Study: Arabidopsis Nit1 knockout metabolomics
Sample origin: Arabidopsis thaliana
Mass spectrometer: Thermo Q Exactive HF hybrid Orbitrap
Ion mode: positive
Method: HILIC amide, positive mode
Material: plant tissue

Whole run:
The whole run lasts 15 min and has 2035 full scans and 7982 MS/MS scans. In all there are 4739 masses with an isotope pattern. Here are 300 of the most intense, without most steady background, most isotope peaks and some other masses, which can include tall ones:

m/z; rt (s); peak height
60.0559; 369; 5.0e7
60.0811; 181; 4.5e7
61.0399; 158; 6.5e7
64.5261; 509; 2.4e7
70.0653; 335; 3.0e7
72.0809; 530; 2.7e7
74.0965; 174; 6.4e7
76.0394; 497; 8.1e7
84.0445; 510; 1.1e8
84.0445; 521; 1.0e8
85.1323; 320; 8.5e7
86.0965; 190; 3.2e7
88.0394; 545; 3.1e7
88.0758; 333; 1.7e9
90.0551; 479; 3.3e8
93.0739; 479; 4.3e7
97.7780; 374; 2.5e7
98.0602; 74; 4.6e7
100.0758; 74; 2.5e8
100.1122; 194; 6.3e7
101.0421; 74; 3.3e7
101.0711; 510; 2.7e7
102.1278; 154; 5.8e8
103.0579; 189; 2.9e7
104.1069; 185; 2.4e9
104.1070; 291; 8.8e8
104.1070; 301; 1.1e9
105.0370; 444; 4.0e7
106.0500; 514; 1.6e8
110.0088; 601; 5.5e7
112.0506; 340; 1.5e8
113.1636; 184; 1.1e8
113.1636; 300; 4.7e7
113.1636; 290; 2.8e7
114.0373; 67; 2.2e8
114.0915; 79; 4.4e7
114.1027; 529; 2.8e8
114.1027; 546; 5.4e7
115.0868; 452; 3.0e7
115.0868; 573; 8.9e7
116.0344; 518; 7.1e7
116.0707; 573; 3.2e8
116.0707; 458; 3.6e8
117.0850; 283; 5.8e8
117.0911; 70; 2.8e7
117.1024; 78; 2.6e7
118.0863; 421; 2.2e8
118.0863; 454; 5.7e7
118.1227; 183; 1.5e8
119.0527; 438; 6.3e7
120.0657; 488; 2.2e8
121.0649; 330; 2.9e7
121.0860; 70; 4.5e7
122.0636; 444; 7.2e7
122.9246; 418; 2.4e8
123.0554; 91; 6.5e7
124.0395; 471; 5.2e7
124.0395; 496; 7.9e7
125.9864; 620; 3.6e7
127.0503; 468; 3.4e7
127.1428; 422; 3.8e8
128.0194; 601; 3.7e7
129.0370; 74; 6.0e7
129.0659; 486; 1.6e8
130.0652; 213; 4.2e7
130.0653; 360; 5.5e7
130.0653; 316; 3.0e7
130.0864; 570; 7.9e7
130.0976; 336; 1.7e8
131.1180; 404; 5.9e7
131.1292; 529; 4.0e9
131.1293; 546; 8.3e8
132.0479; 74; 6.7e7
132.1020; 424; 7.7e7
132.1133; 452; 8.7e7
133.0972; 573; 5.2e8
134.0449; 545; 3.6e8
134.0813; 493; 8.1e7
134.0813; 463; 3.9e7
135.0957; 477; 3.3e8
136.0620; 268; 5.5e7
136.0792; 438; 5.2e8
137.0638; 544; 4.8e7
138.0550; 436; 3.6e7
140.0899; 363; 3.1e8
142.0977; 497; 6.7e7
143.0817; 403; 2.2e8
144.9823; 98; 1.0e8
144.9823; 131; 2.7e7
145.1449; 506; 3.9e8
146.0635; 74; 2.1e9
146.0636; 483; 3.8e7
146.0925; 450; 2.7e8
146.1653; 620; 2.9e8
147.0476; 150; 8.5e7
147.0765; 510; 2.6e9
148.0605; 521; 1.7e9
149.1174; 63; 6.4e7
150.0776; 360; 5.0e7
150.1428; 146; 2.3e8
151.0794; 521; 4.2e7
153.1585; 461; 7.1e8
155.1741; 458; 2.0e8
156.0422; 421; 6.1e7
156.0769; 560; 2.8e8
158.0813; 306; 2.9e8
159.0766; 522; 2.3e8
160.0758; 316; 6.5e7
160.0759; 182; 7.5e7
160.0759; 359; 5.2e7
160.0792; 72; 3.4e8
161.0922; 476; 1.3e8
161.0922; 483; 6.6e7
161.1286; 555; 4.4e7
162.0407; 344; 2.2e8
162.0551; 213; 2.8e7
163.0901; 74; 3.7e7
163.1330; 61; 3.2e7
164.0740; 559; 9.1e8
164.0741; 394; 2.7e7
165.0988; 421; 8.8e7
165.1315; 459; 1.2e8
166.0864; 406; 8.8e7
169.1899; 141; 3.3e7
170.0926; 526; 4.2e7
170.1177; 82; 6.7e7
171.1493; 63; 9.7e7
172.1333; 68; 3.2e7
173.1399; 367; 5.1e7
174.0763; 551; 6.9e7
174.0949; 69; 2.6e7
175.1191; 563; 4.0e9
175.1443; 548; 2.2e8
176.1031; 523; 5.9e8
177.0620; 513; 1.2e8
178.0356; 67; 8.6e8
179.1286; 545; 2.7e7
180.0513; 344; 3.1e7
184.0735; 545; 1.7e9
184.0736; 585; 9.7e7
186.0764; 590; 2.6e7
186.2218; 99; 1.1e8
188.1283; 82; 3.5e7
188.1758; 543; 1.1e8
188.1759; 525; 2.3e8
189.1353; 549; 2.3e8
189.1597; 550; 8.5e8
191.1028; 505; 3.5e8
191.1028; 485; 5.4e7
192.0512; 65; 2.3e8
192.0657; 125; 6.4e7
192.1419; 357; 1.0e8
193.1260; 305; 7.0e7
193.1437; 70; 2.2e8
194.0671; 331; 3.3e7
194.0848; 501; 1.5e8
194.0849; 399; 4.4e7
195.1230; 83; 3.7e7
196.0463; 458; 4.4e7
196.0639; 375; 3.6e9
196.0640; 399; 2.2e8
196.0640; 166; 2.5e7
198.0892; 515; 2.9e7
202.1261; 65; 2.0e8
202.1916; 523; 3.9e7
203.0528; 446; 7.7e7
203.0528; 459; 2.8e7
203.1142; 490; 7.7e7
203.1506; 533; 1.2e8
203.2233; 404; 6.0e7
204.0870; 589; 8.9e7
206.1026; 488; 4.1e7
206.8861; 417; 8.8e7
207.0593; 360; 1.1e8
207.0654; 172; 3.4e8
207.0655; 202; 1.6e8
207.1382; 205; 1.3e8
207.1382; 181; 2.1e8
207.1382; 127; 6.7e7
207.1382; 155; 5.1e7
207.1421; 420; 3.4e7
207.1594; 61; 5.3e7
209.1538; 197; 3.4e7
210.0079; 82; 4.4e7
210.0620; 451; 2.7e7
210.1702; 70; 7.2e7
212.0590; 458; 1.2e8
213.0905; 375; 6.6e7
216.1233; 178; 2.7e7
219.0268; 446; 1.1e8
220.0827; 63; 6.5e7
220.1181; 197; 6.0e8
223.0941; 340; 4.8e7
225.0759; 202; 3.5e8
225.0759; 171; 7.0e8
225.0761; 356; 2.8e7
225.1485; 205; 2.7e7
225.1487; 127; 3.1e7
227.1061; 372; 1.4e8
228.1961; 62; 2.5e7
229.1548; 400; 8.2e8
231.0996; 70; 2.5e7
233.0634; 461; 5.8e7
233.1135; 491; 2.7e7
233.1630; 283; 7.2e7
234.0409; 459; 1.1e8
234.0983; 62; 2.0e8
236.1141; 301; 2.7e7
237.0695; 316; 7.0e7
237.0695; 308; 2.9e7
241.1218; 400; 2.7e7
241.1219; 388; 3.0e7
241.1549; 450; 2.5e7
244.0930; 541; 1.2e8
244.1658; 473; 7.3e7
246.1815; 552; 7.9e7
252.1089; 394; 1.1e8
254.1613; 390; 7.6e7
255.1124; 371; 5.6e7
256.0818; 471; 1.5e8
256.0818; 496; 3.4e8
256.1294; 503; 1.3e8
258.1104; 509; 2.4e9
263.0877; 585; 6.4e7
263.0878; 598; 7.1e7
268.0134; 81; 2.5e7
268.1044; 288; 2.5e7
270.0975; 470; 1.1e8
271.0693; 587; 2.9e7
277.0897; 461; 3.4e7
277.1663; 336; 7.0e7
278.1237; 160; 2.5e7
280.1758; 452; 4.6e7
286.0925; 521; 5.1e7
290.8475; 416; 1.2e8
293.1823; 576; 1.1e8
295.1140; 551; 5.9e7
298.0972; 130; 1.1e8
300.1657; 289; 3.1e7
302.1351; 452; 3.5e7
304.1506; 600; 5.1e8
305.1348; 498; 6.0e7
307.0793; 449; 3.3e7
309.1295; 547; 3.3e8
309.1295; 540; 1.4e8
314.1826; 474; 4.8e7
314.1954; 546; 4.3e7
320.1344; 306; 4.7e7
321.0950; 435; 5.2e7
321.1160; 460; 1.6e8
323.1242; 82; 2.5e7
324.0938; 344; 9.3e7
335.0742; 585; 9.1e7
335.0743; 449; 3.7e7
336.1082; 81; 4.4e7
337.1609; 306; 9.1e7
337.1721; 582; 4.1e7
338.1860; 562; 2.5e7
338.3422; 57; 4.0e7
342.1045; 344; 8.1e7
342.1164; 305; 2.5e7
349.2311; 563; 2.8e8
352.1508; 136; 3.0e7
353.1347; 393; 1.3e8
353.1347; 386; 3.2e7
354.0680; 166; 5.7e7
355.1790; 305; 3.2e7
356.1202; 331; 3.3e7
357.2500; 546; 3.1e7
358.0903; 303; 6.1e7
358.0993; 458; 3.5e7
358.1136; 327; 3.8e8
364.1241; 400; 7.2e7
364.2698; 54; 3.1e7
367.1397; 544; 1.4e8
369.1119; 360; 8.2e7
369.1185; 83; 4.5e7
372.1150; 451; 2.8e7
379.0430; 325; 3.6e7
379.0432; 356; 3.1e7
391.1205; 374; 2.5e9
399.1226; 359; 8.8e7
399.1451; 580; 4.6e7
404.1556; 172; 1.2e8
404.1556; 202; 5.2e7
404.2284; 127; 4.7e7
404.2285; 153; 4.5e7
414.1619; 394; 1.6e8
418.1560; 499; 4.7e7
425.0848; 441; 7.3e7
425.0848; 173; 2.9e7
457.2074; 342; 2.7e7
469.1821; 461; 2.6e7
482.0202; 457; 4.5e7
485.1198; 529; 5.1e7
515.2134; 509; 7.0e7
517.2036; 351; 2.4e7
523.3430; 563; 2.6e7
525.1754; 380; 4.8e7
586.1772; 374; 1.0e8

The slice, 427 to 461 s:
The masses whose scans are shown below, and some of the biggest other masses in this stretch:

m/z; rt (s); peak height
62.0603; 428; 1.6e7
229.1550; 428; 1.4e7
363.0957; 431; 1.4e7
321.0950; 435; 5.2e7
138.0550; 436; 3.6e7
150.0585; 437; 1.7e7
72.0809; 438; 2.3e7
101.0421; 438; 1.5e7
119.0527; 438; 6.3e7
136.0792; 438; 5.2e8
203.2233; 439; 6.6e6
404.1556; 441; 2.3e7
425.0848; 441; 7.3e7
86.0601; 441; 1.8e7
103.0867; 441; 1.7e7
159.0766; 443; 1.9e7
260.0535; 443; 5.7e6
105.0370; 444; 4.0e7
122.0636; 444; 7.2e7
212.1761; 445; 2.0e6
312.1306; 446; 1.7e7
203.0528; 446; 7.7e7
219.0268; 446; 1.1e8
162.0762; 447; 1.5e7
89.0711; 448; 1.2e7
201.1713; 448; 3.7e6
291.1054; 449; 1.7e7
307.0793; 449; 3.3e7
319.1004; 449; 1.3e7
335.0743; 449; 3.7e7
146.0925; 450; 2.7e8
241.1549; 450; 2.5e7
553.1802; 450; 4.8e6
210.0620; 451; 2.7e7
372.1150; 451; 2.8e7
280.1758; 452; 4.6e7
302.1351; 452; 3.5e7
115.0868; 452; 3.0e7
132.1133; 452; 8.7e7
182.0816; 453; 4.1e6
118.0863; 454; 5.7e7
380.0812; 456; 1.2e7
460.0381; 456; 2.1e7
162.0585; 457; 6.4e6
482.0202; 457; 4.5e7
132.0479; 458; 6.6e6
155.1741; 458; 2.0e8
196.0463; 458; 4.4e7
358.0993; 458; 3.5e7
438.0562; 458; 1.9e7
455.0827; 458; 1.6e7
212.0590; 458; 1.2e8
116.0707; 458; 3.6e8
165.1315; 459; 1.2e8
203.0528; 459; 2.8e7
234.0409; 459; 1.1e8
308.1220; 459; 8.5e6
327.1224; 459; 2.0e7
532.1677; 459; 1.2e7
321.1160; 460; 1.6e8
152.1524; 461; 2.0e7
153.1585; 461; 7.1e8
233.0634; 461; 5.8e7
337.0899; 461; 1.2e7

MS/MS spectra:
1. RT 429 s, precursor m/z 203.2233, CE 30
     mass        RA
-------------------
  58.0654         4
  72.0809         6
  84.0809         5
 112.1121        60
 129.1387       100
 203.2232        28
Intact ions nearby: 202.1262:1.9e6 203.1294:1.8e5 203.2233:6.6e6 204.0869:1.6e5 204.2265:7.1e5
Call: C10H27N4+; most likely C10H26N4 as [M+H]+. No structure assigned.
Assigned peaks: m/z 203.2232 precursor | m/z 129.1387 C7H17N2+ (C3H10N2 lost) | m/z 84.0809 C5H10N+ | m/z 72.0809 C4H10N+

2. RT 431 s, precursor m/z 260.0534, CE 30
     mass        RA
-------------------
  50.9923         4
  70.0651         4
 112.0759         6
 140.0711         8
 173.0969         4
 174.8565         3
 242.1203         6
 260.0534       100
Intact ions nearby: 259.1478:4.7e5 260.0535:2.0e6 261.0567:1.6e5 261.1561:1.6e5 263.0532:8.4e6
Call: Ion formula C11H11NNaO5+; adduct and structure open. Another ion of the same compound would help confirm this.

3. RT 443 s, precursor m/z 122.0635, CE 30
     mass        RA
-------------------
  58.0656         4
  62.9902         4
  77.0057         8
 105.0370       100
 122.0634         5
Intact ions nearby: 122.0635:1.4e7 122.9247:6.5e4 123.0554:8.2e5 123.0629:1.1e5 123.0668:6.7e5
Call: Ion formula C4H12NOS+; adduct and structure open.
Assigned peaks: m/z 122.0634 precursor | m/z 105.0370 C4H9OS+ (NH3 lost) | m/z 77.0057 C2H5OS+ (C2H7N lost) | m/z 62.9902 CH3OS+ (C3H9N lost) | m/z 58.0656 C3H8N+ (CH4OS lost)

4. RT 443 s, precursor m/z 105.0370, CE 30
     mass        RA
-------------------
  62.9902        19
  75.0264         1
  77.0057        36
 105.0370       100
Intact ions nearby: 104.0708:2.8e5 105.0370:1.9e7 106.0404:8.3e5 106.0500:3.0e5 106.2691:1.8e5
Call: Elutes with scan 3, whose fragments include this mass, so it may be a piece formed before the scan. Going by this scan only: Ion formula C4H9OS+; adduct and structure open.
Assigned peaks: m/z 105.0370 precursor | m/z 77.0057 C2H5OS+ (C2H4 lost) | m/z 62.9902 CH3OS+ (C3H6 lost)

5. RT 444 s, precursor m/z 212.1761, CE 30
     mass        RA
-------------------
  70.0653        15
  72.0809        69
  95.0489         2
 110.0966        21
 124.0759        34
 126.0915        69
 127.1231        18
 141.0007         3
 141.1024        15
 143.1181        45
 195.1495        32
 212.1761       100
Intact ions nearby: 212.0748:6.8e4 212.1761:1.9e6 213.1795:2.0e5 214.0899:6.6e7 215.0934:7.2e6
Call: C11H22N3O+; most likely C11H21N3O as [M+H]+. No structure assigned.
Assigned peaks: m/z 212.1761 precursor | m/z 195.1495 C11H19N2O+ (NH3 lost) | m/z 143.1181 C7H15N2O+ (C4H7N lost) | m/z 141.1024 C7H13N2O+ (C4H9N lost) | m/z 127.1231 C7H15N2+ (C4H7NO lost) | m/z 126.0915 C7H12NO+ (C4H10N2 lost) | m/z 124.0759 C7H10NO+ (C4H12N2 lost) | m/z 110.0966 C7H12N+ | m/z 72.0809 C4H10N+ | m/z 70.0653 C4H8N+
Structure candidates for C11H21N3O [M+H]+, most likely first: C#CCC(=O)NCCCNCCCCN (in silico): 14% | none of these: 86%

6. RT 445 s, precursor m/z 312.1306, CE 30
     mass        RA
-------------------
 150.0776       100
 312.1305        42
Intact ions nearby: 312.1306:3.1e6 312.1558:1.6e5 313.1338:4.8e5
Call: C12H18N5O5+; most likely C12H17N5O5 as [M+H]+. No structure assigned.
Assigned peaks: m/z 312.1305 precursor | m/z 150.0776 C6H8N5+
Structure candidates for C12H17N5O5 [M+H]+, most likely first: CNc1ncnc2c1ncn2C1OC(CO)C(O)C(O)C1O: 15% | none of these: 85%

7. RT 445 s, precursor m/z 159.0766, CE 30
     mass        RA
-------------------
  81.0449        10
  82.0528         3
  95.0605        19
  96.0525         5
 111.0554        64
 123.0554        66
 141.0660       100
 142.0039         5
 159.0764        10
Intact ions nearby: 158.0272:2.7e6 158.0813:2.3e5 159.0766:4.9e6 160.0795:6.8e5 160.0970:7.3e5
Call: Ion formula C6H11N2O3+; adduct and structure open.
Assigned peaks: m/z 159.0764 precursor | m/z 141.0660 C6H9N2O2+ (H2O lost) | m/z 123.0554 C6H7N2O+ (2 H2O lost) | m/z 111.0554 C5H7N2O+ (CH4O2 lost) | m/z 95.0605 C5H7N2+ (CH2O2 + H2O lost) | m/z 81.0449 C4H5N2+ (C2H6O3 lost)

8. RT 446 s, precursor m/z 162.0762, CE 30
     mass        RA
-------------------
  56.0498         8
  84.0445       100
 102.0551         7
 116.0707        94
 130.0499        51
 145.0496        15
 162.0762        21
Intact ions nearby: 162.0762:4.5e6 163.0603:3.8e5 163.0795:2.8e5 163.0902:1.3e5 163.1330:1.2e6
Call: [M+H]+ of Glutamic acid gamma methyl ester (C6H11NO4); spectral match. COC(=O)CCC(N)C(=O)O.
Assigned peaks: m/z 162.0762 precursor | m/z 145.0496 C6H9O4+ (NH3 lost) | m/z 130.0499 C5H8NO3+ (CH4O lost) | m/z 116.0707 C5H10NO2+ (CH2O2 lost) | m/z 102.0551 C4H8NO2+ (piece *CCC(N)C(=O)O) | m/z 84.0445 C4H6NO+ (C2H6O3 lost) | m/z 56.0498 C3H6N+

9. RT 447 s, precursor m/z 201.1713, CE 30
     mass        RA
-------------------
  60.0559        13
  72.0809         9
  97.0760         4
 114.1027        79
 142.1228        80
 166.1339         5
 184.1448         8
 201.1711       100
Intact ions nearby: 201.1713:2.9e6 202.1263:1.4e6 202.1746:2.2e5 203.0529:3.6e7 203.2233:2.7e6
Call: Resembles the [M+NH4]+ spectrum of a known compound (CC(O)CNCCc1c[nH]cn1, m/z 187.1553); the precursor differs by +CH2. (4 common, 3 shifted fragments) So [M+NH4]+ of C9H17N3O. Suggests one more CH2 (methylated form or homolog).
Assigned peaks: m/z 201.1711 precursor | m/z 184.1448 C9H18N3O+ (NH3 lost) | m/z 166.1339 C9H16N3+ (H2O + NH3 lost) | m/z 142.1228 C8H16NO+ (CH5N3 lost) | m/z 114.1027 C5H12N3+ (C4H9NO lost) | m/z 97.0760 C5H9N2+ | m/z 72.0809 C4H10N+

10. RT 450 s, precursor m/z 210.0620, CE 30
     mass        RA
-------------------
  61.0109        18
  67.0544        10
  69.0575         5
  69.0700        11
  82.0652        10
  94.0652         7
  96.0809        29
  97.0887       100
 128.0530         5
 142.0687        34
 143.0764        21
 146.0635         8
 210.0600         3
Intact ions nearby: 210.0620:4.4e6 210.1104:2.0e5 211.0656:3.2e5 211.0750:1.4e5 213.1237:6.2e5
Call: Level 4: C7H16NO2S2+.
Assigned peaks: m/z 210.0600 precursor | m/z 146.0635 C6H12NOS+ (CH4OS lost) | m/z 142.0687 C7H12NS+ | m/z 128.0530 C6H10NS+ | m/z 96.0809 C6H10N+ | m/z 94.0652 C6H8N+ | m/z 82.0652 C5H8N+ | m/z 69.0700 C5H9+ | m/z 67.0544 C5H7+ | m/z 61.0109 C2H5S+

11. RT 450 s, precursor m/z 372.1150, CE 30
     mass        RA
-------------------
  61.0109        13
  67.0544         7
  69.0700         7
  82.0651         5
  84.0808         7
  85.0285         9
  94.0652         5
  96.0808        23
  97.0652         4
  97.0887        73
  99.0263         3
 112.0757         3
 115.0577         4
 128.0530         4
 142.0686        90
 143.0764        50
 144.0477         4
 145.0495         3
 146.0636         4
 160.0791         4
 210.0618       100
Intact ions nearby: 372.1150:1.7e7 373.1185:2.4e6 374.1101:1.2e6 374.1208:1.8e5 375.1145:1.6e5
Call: C13H26NO7S2+; most likely C13H25NO7S2 as [M+H]+. No structure assigned.
Assigned peaks: m/z 210.0618 C7H16NO2S2+ | m/z 160.0791 C7H14NOS+ | m/z 146.0636 C6H12NOS+ | m/z 144.0477 C6H10NOS+ | m/z 142.0686 C7H12NS+ | m/z 115.0577 C6H11S+ | m/z 96.0808 C6H10N+ | m/z 94.0652 C6H8N+ | m/z 85.0285 C4H5O2+ | m/z 84.0808 C5H10N+ | m/z 82.0651 C5H8N+ | m/z 69.0700 C5H9+ | m/z 67.0544 C5H7+ | m/z 61.0109 C2H5S+

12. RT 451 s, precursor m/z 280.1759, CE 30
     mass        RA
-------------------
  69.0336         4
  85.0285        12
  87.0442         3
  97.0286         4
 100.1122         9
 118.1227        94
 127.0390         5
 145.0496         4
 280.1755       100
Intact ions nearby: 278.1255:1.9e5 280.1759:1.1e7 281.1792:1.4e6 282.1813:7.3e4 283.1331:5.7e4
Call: Ion formula C12H26NO6+; adduct and structure open.
Assigned peaks: m/z 280.1755 precursor | m/z 127.0390 C6H7O3+ | m/z 118.1227 C6H16NO+ | m/z 100.1122 C6H14N+ | m/z 97.0286 C5H5O2+ | m/z 85.0285 C4H5O2+ | m/z 69.0336 C4H5O+

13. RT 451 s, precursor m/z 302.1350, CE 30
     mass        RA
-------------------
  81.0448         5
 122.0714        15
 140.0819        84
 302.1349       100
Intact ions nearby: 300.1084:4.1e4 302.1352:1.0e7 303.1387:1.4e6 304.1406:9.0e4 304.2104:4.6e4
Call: C12H20N3O6+; most likely C12H19N3O6 as [M+H]+. No structure assigned. Likely class: Organooxygen compounds.
Assigned peaks: m/z 302.1349 precursor | m/z 140.0819 C6H10N3O+ | m/z 122.0714 C6H8N3+ | m/z 81.0448 C4H5N2+
Structure candidates for C12H19N3O6 [M+H]+, most likely first: Cc1ncc(COC2OC(CO)C(O)C(O)C2O)c(N)n1 (in silico): 16% | none of these: 84%

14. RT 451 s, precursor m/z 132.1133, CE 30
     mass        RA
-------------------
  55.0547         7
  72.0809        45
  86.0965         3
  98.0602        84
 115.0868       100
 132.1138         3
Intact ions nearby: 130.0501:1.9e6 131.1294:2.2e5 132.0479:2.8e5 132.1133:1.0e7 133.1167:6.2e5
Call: Tentatively N-carbamoylputrescine, NCCCCNC(N)=O (C5H13N3O, [M+H]+). Likely class: Carboximidic acids and derivatives.
Assigned peaks: m/z 132.1138 precursor | m/z 115.0868 C5H11N2O+ (NH3 lost) | m/z 72.0809 C4H10N+ (CH4N2O lost) | m/z 55.0547 C4H7+ (CH7N3O lost)
Structure candidates for C5H13N3O [M+H]+, most likely first: N-carbamoylputrescine, NCCCCNC(N)=O: 69% | none of these: 31%

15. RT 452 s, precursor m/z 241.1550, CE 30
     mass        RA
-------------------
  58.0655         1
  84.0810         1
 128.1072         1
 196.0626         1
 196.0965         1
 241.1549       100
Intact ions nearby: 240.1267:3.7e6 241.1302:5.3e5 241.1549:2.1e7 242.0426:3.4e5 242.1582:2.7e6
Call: Ion formula C12H21N2O3+; adduct and structure open.
Assigned peaks: m/z 241.1549 precursor | m/z 196.0965 C10H14NO3+ (C2H7N lost) | m/z 128.1072 C7H14NO+ | m/z 84.0810 C5H10N+ | m/z 58.0655 C3H8N+

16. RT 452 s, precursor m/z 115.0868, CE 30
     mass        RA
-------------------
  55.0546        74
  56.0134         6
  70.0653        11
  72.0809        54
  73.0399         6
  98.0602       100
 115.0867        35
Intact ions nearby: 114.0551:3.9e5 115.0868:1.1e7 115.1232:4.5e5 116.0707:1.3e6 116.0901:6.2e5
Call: Elutes with scan 14, and the two masses fit one molecule, C5H13N3O, as [M+H]+ there and [M+H-NH3]+ here. So this ion is probably C5H11N2O+.
Assigned peaks: m/z 115.0867 precursor | m/z 98.0602 C5H8NO+ (NH3 lost) | m/z 73.0399 C2H5N2O+ (C3H6 lost) | m/z 72.0809 C4H10N+ (HNCO lost) | m/z 70.0653 C4H8N+ (CH3NO lost) | m/z 56.0134 C2H2NO+ (C3H9N lost) | m/z 55.0546 C4H7+ (CH4N2O lost)

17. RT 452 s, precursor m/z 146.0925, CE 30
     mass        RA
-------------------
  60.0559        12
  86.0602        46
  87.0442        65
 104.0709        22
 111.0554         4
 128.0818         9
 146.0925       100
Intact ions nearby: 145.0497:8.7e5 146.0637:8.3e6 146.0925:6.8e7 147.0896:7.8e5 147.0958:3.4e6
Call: Level 2: 4-guanidinobutanoic acid | C5H11N3O2 | [M+H]+ | NC(N)=NCCCC(=O)O.
Assigned peaks: m/z 146.0925 precursor | m/z 128.0818 C5H10N3O+ (H2O lost) | m/z 111.0554 C5H7N2O+ (H2O + NH3 lost) | m/z 104.0709 C4H10NO2+ (CH2N2 lost) | m/z 87.0442 C4H7O2+ (piece *CCCC(=O)O) | m/z 86.0602 C4H8NO+ (CH4N2O lost)

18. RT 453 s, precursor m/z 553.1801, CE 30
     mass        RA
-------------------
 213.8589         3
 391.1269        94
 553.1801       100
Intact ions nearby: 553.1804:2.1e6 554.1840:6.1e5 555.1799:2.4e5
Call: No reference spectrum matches. Tentative formulas, best first: C26H30N2NaO10+ 0.32; C32H29N2O5S+ 0.13. Neutral losses: C6H10O5 to 391.1269.

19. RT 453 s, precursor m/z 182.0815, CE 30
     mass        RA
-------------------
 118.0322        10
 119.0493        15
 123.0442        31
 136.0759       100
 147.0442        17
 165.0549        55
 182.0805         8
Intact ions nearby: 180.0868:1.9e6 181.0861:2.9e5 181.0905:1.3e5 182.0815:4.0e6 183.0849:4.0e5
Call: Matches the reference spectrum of Tyrosine. Formula C9H11NO3, ion [M+H]+, structure NC(Cc1ccc(O)cc1)C(=O)O.
Assigned peaks: m/z 182.0805 precursor | m/z 165.0549 C9H9O3+ (NH3 lost) | m/z 147.0442 C9H7O2+ (H2O + NH3 lost) | m/z 136.0759 C8H10NO+ (CH2O2 lost) | m/z 123.0442 C7H7O2+ (C2H5NO lost) | m/z 119.0493 C8H7O+ (CH5NO2 lost)

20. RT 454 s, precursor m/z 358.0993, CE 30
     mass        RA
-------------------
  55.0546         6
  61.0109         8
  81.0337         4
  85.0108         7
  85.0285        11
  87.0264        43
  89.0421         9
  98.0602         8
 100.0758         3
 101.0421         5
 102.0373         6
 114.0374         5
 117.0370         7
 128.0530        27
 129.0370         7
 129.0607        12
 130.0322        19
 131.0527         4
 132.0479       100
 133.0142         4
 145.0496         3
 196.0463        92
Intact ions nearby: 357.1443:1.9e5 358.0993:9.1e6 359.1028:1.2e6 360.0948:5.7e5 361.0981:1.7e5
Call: Tentatively CS(=O)CCCCC(=NO)SC1OC(CO)C(O)C(O)C1O or a related isomer (C12H23NO7S2, [M+H]+).
Assigned peaks: m/z 196.0463 C6H14NO2S2+ | m/z 132.0479 C5H10NOS+ | m/z 130.0322 C5H8NOS+ | m/z 129.0370 C6H9OS+ | m/z 128.0530 C6H10NS+ | m/z 117.0370 C5H9OS+ | m/z 114.0374 C5H8NS+ | m/z 102.0373 C4H8NS+ | m/z 101.0421 C5H9S+ | m/z 98.0602 C5H8NO+ | m/z 89.0421 C4H9S+ | m/z 87.0264 C4H7S+ | m/z 85.0285 C4H5O2+ | m/z 85.0108 C4H5S+ | m/z 61.0109 C2H5S+ | m/z 55.0546 C4H7+
Structure candidates for C12H23NO7S2 [M+H]+, most likely first: CS(=O)CCCCC(=NO)SC1OC(CO)C(O)C(O)C1O: 40% | none of these: 60%

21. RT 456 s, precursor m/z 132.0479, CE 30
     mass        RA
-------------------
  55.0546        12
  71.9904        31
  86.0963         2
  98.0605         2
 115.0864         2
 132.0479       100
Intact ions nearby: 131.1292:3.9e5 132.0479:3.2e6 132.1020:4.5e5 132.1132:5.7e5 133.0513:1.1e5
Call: Ion formula C5H10NOS+; adduct and structure open. Likely class: Isothiocyanates. Possibly formed in the source.
Assigned peaks: m/z 132.0479 precursor | m/z 98.0605 C5H8NO+ (H2S lost) | m/z 71.9904 C2H2NS+ (C3H8O lost) | m/z 55.0546 C4H7+ (CH3NOS lost)

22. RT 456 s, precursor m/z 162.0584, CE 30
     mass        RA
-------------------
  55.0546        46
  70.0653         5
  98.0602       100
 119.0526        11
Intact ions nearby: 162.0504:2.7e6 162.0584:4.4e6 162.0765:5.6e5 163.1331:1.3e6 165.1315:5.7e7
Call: Ion formula C6H12NO2S+; adduct and structure open.
Assigned peaks: m/z 119.0526 C5H11OS+ (HNCO lost) | m/z 98.0602 C5H8NO+ (CH4OS lost) | m/z 70.0653 C4H8N+ (C2H4O2S lost) | m/z 55.0546 C4H7+

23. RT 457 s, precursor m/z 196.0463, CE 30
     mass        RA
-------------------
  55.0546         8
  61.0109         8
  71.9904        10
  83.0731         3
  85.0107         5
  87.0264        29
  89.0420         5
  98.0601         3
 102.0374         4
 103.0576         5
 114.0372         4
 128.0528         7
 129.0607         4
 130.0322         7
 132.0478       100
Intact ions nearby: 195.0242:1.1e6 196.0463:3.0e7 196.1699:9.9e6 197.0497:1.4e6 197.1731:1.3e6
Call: Appears at about the same time as scan 20, which has this ion among its fragments, so it may be a piece formed before the scan. From this scan alone: Ion formula C6H14NO2S2+; adduct and structure open.
Assigned peaks: m/z 132.0478 C5H10NOS+ (CH4OS lost) | m/z 130.0322 C5H8NOS+ | m/z 128.0528 C6H10NS+ | m/z 114.0372 C5H8NS+ | m/z 103.0576 C5H11S+ (CH3NO2S lost) | m/z 102.0374 C4H8NS+ (C2H6O2S lost) | m/z 89.0420 C4H9S+ | m/z 87.0264 C4H7S+ | m/z 85.0107 C4H5S+ | m/z 71.9904 C2H2NS+ | m/z 61.0109 C2H5S+ | m/z 55.0546 C4H7+

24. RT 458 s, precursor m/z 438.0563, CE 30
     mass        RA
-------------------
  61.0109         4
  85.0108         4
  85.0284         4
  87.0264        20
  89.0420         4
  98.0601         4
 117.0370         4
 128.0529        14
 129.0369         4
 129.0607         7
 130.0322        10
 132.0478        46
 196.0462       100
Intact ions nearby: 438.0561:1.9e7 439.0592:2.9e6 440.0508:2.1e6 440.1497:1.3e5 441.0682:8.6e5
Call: Putatively Glucoraphanin (C12H23NO10S3, [M+H]+): CS(=O)CCCCC(=NOS(=O)(=O)O)SC1OC(CO)C(O)C(O)C1O.
Assigned peaks: m/z 132.0478 C5H10NOS+ | m/z 130.0322 C5H8NOS+ | m/z 129.0369 C6H9OS+ | m/z 128.0529 C6H10NS+ | m/z 117.0370 C5H9OS+ | m/z 98.0601 C5H8NO+ | m/z 89.0420 C4H9S+ | m/z 87.0264 C4H7S+ | m/z 85.0284 C4H5O2+ | m/z 85.0108 C4H5S+ | m/z 61.0109 C2H5S+

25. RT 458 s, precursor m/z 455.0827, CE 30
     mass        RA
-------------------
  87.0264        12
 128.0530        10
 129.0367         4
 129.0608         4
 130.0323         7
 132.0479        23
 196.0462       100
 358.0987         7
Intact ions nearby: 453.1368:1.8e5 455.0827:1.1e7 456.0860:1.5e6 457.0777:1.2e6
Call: Appears at about the same time as scan 24, and together they fit one molecule, C12H23NO10S3, as [M+H]+ there and [M+NH4]+ here. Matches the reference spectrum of Glucoraphanin. Formula C12H23NO10S3, ion [M+NH4]+, structure CS(=O)CCCCC(=NOS(=O)(=O)O)SC1OC(CO)C(O)C(O)C1O.
Assigned peaks: m/z 358.0987 C12H24NO7S2+ (piece *ON=C(CCCCS(C)=O)SC1OC(CO)C(O)C(O)C1O) | m/z 132.0479 C5H10NOS+ | m/z 130.0323 C5H8NOS+ | m/z 129.0367 C6H9OS+ | m/z 128.0530 C6H10NS+ | m/z 87.0264 C4H7S+

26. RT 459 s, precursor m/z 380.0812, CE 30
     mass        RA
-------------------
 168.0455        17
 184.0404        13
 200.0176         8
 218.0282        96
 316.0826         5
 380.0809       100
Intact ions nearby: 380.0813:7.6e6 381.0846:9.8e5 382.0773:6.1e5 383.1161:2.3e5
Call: Appears at about the same time as scan 20, and together they fit one molecule, C12H23NO7S2, as [M+H]+ there and [M+Na]+ here. So this ion is probably C12H23NNaO7S2+.
Assigned peaks: m/z 380.0809 precursor | m/z 316.0826 C11H19NNaO6S+ (CH4OS lost) | m/z 218.0282 C6H13NNaO2S2+ | m/z 200.0176 C6H11NNaOS2+
Structure candidates for C12H23NO7S2 [M+Na]+, most likely first: CS(=O)CCCCC(=NO)SC1OC(CO)C(O)C(O)C1O: 47% | none of these: 53%

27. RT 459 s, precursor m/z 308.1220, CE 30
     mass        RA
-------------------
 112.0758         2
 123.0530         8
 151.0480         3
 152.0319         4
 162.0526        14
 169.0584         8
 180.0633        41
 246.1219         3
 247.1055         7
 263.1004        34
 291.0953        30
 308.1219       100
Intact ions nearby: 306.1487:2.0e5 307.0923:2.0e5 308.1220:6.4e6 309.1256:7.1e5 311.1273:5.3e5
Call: C12H19N3NaO5+; most likely C12H19N3O5 as [M+Na]+. No structure assigned.
Assigned peaks: m/z 308.1219 precursor | m/z 291.0953 C12H16N2NaO5+ (NH3 lost) | m/z 263.1004 C11H16N2NaO4+ (CH3NO lost) | m/z 247.1055 C11H16N2NaO3+ (CH3NO2 lost) | m/z 246.1219 C11H17N3NaO2+ (CH2O3 lost) | m/z 180.0633 C7H11NNaO3+ | m/z 169.0584 C5H10N2NaO3+ | m/z 162.0526 C7H9NNaO2+ | m/z 152.0319 C5H7NNaO3+ | m/z 151.0480 C5H8N2NaO2+ | m/z 123.0530 C4H8N2NaO+ | m/z 112.0758 C6H10NO+
Structure candidates for C12H19N3O5 [M+Na]+, most likely first: CC(=O)N1CCCC1C(=O)NC(CCC(N)=O)C(=O)O (in silico): 20% | none of these: 80%

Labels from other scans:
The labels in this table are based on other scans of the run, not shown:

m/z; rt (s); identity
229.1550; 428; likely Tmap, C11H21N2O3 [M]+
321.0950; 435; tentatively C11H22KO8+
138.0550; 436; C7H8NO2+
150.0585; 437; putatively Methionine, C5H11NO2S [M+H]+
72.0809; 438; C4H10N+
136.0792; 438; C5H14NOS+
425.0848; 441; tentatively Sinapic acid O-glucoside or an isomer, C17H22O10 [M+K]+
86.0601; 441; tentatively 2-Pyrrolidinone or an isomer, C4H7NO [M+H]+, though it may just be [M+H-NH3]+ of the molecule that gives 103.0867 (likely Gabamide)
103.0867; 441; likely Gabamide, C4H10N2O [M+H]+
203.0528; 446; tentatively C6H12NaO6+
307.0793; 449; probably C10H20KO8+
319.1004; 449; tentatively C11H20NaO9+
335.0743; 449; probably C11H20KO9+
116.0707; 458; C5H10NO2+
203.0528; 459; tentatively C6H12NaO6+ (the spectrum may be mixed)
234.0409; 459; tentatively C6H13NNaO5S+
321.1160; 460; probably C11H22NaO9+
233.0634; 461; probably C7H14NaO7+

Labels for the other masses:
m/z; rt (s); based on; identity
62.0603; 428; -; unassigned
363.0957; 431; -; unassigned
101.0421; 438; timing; probably [M+H-H2O]+ of the molecule that gives 136.0792 (C5H10OS)
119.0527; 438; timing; probably [M+H]+ of the molecule that gives 136.0792 (C5H10OS)
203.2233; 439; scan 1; probably C10H26N4 [M+H]+
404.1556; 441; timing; probably [M+NH4]+ of the molecule that gives 425.0848 (tentatively Sinapic acid O-glucoside or an isomer)
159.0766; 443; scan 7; C6H11N2O3+
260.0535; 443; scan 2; probably C11H11NNaO5+
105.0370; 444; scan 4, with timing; C4H9OS+, probably an in-source fragment of the molecule that gives 122.0636 (C4H12NOS+)
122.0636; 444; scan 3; C4H12NOS+
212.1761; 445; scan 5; probably C11H21N3O [M+H]+
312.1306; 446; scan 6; probably C12H17N5O5 [M+H]+
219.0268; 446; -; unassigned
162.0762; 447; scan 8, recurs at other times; putatively Glutamic acid gamma methyl ester, C6H11NO4 [M+H]+ (perhaps background, or a peak's tail)
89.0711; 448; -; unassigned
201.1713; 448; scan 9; probably C9H17N3O [M+NH4]+
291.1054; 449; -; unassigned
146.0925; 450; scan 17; putatively 4-guanidinobutanoic acid, C5H11N3O2 [M+H]+
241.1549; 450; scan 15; C12H21N2O3+
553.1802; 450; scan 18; unassigned
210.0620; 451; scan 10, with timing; C7H16NO2S2+, probably an in-source fragment of the molecule that gives 372.1150 (C13H25NO7S2)
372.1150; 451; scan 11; probably C13H25NO7S2 [M+H]+
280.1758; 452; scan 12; C12H26NO6+
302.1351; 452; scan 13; probably C12H19N3O6 [M+H]+
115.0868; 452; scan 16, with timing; probably [M+H-NH3]+ of the molecule that gives 132.1133 (tentatively N-carbamoylputrescine)
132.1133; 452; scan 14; tentatively N-carbamoylputrescine, C5H13N3O [M+H]+
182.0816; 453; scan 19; putatively Tyrosine, C9H11NO3 [M+H]+
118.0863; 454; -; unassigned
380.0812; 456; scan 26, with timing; probably [M+Na]+ of the molecule that gives 358.0993 (tentatively CS(=O)CCCCC(=NO)SC1OC(CO)C(O)C(O)C1O or an isomer)
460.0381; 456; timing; probably [M+Na]+ of the molecule that gives 438.0562 (putatively Glucoraphanin)
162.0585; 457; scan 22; C6H12NO2S+
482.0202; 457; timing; probably [M+2Na-H]+ of the molecule that gives 438.0562 (putatively Glucoraphanin)
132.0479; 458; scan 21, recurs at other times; C5H10NOS+ (perhaps background, or a peak's tail)
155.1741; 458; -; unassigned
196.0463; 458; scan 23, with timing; C6H14NO2S2+, probably an in-source fragment of the molecule that gives 358.0993 (tentatively CS(=O)CCCCC(=NO)SC1OC(CO)C(O)C(O)C1O or an isomer)
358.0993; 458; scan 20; tentatively CS(=O)CCCCC(=NO)SC1OC(CO)C(O)C(O)C1O or an isomer, C12H23NO7S2 [M+H]+
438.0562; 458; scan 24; putatively Glucoraphanin, C12H23NO10S3 [M+H]+
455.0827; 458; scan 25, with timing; probably [M+NH4]+ of the molecule that gives 438.0562 (putatively Glucoraphanin)
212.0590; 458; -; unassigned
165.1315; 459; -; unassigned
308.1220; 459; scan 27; probably C12H19N3O5 [M+Na]+
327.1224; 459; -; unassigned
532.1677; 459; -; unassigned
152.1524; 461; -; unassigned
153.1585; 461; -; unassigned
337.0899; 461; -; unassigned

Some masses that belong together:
- At 438 s, 3 masses probably come from one molecule, C5H10OS: 136.0792 [M+NH4]+, 119.0527 [M+H]+ and 101.0421 [M+H-H2O]+.
- At 441 s, 2 masses probably come from one molecule, tentatively Sinapic acid O-glucoside or an isomer (C17H22O10): 425.0848 [M+K]+ and 404.1556 [M+NH4]+.
- At 451 s, 2 masses probably come from one molecule, C13H25NO7S2: 372.1150 [M+H]+ and 210.0620 fragment.
- At 452 s, 2 masses probably come from one molecule, tentatively N-carbamoylputrescine (C5H13N3O): 132.1133 [M+H]+ and 115.0868 [M+H-NH3]+.
- At 458 s, 4 masses probably come from one molecule, putatively Glucoraphanin (C12H23NO10S3): 438.0562 [M+H]+, 460.0381 [M+Na]+, 455.0827 [M+NH4]+ and 482.0202 [M+2Na-H]+.
- At 458 s, 3 masses probably come from one molecule, tentatively CS(=O)CCCCC(=NO)SC1OC(CO)C(O)C(O)C1O or an isomer (C12H23NO7S2): 358.0993 [M+H]+, 380.0812 [M+Na]+ and 196.0463 fragment.